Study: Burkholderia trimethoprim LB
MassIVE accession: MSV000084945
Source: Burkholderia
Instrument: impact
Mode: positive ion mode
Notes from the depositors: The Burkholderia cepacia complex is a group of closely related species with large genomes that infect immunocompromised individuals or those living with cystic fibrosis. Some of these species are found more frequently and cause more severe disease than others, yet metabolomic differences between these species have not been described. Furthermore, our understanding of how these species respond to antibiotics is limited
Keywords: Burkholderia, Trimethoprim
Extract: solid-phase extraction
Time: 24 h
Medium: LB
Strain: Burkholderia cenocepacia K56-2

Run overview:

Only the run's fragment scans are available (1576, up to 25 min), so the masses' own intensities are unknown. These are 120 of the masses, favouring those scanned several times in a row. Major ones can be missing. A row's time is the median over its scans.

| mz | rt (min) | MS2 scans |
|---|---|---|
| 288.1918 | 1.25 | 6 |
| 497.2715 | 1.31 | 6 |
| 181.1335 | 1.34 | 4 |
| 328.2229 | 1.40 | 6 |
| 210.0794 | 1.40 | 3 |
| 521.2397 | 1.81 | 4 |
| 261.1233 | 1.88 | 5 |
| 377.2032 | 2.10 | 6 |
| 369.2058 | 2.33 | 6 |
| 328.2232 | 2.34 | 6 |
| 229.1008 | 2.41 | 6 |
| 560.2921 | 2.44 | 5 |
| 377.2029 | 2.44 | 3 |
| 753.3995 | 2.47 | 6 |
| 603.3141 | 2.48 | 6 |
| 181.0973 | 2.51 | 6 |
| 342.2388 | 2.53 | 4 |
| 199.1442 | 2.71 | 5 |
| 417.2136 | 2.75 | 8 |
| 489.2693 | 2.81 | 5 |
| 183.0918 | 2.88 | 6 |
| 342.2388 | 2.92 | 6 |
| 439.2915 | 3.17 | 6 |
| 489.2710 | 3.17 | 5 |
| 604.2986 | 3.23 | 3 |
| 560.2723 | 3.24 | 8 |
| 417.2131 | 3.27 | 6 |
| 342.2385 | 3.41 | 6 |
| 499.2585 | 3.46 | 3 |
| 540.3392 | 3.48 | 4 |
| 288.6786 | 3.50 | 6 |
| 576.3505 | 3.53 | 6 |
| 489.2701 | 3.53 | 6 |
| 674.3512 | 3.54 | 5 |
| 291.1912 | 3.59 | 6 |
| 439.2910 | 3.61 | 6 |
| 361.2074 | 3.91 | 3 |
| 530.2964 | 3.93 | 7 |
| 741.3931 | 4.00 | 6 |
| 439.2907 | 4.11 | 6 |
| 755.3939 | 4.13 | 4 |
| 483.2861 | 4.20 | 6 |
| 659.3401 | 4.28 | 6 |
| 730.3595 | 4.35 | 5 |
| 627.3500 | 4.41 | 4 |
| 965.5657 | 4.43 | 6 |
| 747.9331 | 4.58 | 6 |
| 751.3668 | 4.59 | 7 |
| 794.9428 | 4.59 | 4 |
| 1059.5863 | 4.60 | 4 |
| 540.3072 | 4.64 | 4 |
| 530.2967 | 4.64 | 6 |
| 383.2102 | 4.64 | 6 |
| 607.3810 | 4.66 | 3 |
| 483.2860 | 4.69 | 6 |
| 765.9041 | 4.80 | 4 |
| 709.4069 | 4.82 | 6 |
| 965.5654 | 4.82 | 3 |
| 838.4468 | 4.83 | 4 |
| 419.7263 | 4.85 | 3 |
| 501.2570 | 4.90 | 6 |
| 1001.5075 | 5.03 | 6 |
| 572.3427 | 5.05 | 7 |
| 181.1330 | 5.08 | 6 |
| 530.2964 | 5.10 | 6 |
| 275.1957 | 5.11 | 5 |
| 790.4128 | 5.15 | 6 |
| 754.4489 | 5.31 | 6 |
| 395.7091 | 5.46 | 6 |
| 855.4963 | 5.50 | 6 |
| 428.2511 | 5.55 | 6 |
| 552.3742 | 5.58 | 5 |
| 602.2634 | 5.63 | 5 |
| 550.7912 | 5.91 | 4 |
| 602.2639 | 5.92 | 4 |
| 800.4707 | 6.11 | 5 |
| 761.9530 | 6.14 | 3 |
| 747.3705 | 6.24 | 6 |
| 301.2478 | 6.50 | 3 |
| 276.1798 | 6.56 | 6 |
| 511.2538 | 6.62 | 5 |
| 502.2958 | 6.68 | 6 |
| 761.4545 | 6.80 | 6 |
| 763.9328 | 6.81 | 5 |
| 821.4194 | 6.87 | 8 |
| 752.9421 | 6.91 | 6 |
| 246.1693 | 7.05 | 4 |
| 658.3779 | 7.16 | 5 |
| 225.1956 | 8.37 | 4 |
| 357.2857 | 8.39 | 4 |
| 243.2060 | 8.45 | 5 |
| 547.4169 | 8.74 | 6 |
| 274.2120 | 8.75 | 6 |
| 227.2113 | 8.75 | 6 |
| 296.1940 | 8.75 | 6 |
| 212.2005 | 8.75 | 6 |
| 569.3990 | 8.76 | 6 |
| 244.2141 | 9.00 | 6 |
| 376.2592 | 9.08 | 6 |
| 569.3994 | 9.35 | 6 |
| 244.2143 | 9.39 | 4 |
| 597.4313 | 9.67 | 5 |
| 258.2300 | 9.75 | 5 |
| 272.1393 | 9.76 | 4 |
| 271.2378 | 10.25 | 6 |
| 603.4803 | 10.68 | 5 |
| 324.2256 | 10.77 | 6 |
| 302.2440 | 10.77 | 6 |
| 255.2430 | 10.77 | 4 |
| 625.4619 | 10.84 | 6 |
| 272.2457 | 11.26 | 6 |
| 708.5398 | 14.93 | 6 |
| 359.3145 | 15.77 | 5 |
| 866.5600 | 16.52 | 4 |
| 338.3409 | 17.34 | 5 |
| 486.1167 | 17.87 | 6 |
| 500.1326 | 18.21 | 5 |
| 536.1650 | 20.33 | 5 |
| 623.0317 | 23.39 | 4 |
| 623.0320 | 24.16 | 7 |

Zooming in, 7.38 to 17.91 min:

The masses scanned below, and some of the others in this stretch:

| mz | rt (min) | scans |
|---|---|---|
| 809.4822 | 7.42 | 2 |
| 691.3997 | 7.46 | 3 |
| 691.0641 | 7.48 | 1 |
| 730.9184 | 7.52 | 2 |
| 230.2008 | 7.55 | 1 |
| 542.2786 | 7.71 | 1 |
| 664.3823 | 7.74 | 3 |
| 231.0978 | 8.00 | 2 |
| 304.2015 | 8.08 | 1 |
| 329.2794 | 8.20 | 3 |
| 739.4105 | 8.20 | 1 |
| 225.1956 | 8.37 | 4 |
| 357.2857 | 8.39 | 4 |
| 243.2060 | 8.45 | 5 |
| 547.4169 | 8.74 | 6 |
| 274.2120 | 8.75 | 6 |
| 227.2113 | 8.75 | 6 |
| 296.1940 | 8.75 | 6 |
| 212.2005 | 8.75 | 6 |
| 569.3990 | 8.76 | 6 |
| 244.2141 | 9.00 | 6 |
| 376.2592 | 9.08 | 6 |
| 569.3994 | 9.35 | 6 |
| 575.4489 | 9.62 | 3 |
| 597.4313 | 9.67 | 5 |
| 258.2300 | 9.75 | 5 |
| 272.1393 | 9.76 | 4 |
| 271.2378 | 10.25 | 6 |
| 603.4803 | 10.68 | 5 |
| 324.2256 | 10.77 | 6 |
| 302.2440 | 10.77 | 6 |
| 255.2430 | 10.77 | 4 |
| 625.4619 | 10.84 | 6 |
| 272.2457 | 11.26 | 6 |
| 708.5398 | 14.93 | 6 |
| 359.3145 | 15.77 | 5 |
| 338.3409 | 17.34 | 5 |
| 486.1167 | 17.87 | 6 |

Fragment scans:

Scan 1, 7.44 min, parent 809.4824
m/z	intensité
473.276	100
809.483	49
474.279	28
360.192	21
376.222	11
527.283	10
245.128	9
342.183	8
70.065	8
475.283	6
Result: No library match. Formula: undetermined. Fragments with one fitting formula: 70.065 C4H8N+.

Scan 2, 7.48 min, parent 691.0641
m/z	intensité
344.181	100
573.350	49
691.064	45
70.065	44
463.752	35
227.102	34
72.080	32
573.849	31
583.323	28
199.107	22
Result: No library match. Formula: undetermined. Fragments with one fitting formula: 72.080 C4H10N+, 70.065 C4H8N+. Commonly read as 70.065 (proline immonium), though other structures fit.

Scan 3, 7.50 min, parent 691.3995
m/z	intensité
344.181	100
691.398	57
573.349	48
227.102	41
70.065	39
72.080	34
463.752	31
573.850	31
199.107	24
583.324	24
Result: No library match. Formula: undetermined. Fragments with one fitting formula: 72.080 C4H10N+, 70.065 C4H8N+. Commonly read as 70.065 (proline immonium), though other structures fit.

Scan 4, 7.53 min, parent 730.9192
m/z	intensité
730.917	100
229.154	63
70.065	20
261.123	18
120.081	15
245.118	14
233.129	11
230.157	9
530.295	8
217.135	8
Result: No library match. Formula: undetermined. Fragments with one fitting formula: 120.081 C8H10N+, 70.065 C4H8N+. Commonly read as 120.081 (phenylalanine immonium), 70.065 (proline immonium), though other structures fit.

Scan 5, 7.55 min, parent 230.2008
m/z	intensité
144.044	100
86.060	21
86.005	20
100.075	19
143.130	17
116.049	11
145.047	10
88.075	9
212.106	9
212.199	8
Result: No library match. Formula: undetermined.

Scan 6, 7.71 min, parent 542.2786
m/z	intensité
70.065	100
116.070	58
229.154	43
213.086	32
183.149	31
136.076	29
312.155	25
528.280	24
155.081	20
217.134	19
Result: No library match. Formula: undetermined. Fragments with one fitting formula: 136.076 C8H10NO+, 116.070 C5H10NO2+, 70.065 C4H8N+. Commonly read as 136.076 (tyrosine immonium), 70.065 (proline immonium), though other structures fit.

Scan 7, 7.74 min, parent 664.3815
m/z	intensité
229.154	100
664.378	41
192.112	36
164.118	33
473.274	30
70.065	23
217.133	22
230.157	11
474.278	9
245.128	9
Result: Fragment formulas: 229.154 C11H21N2O3+, 192.112 C10H14N3O+, 164.118 C9H14N3+. Ion C35H50N7O6+, likely [M+H]+ of C35H49N7O6; structure open. Confidence 0.86. Likely class: Carboxylic acids and derivatives.

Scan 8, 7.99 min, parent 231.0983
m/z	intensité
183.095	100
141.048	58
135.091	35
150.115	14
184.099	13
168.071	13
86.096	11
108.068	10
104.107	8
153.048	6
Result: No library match. Tentative formulas, best first: C10H19N2S2+ 0.74. If right, neutral C10H18N2S2, [M+H]+. If C10H19N2S2+: fragment formulas: 183.095 C9H15N2S+, 141.048 C6H9N2S+, 135.091 C8H11N2+. Precursor loses CH4S to 183.095.

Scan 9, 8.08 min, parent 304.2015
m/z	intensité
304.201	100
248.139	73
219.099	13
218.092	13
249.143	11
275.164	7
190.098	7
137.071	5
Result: Assigned ions: 248.139 C13H18N3O2+, 218.092 C11H12N3O2+. Ion C17H26N3O2+, likely [M+H]+ of C17H25N3O2; structure open. Confidence 0.89.

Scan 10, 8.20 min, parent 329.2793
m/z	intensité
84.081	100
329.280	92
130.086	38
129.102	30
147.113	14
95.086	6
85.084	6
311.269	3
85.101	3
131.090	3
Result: Peaks explained: 130.086 C6H12NO2+, 84.081 C5H10N+. Tentatively Lauroyl Lysine, CCCCCCCCCCCC(=O)NCCCCC(N)C(=O)O or a related isomer (C18H36N2O3, [M+H]+). Confidence 0.63. Likely class: Carboxylic acids and derivatives.

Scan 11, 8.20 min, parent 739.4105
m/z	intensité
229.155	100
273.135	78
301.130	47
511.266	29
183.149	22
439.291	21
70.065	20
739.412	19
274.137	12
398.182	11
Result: Fragments: 301.130 C15H17N4O3+, 273.135 C14H17N4O2+, 229.155 C11H21N2O3+, 70.065 C4H8N+. Ion C37H55N8O8+, likely [M+H]+ of C37H54N8O8; structure open. Confidence 0.84. Likely class: Carboxylic acids and derivatives.

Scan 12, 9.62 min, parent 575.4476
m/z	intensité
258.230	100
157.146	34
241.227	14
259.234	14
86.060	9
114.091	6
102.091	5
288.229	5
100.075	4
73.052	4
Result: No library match. Formula: undetermined. Fragments with one fitting formula: 114.091 C6H12NO+, 86.060 C4H8NO+.

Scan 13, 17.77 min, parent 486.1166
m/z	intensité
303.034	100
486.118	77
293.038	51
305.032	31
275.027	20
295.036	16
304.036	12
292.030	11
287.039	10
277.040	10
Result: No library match. Tentative formulas, best first: C19H24N3O10S+ 0.29.

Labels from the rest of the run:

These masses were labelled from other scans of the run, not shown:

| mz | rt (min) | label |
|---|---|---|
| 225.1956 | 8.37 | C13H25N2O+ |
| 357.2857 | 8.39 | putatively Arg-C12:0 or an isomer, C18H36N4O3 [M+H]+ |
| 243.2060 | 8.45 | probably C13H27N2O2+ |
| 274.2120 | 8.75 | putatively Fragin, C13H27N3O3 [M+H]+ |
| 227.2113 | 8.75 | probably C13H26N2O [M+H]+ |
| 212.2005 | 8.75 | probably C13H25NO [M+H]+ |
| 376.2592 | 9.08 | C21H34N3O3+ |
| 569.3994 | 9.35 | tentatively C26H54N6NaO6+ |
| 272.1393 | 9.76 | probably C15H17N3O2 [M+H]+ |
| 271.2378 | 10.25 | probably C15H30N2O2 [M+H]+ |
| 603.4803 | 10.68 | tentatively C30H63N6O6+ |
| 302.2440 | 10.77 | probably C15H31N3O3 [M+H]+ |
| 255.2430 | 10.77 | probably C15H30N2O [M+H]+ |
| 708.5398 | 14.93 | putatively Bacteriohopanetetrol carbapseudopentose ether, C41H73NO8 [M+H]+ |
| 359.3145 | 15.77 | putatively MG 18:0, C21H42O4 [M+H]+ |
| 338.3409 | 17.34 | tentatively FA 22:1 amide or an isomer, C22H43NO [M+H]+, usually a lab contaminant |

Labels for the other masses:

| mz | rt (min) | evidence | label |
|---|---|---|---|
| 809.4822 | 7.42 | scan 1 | no label |
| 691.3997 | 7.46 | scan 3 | no label |
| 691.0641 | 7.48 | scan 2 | no label |
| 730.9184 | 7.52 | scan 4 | no label |
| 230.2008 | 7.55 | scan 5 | no label |
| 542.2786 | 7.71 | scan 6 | no label |
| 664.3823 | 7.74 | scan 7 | probably C35H49N7O6 [M+H]+ |
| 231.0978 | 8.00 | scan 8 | no label |
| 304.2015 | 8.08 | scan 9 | probably C17H25N3O2 [M+H]+ |
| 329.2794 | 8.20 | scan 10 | tentatively Lauroyl Lysine or an isomer, C18H36N2O3 [M+H]+ |
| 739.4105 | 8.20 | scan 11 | probably C37H54N8O8 [M+H]+ |
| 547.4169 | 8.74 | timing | probably [2M+H]+ of the molecule that gives 274.2120 (putatively Fragin) |
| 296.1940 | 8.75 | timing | probably [M+Na]+ of the molecule that gives 274.2120 (putatively Fragin) |
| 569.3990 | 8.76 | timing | probably [2M+Na]+ of the molecule that gives 274.2120 (putatively Fragin) |
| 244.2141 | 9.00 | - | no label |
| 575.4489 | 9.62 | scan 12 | no label |
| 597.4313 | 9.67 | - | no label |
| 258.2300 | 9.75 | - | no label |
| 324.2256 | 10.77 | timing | probably [M+Na]+ of the molecule that gives 302.2440 (C15H31N3O3) |
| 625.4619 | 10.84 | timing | probably [2M+Na]+ of the molecule that gives 302.2440 (C15H31N3O3) |
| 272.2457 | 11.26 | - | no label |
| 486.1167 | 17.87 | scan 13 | no label |

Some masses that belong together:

- At 8.75 min, 4 masses probably come from one molecule, putatively Fragin (C13H27N3O3): 274.2120 [M+H]+, 296.1940 [M+Na]+, 547.4169 [2M+H]+ and 569.3990 [2M+Na]+.
- At 10.77 min, 3 masses probably come from one molecule, C15H31N3O3: 302.2440 [M+H]+, 324.2256 [M+Na]+ and 625.4619 [2M+Na]+.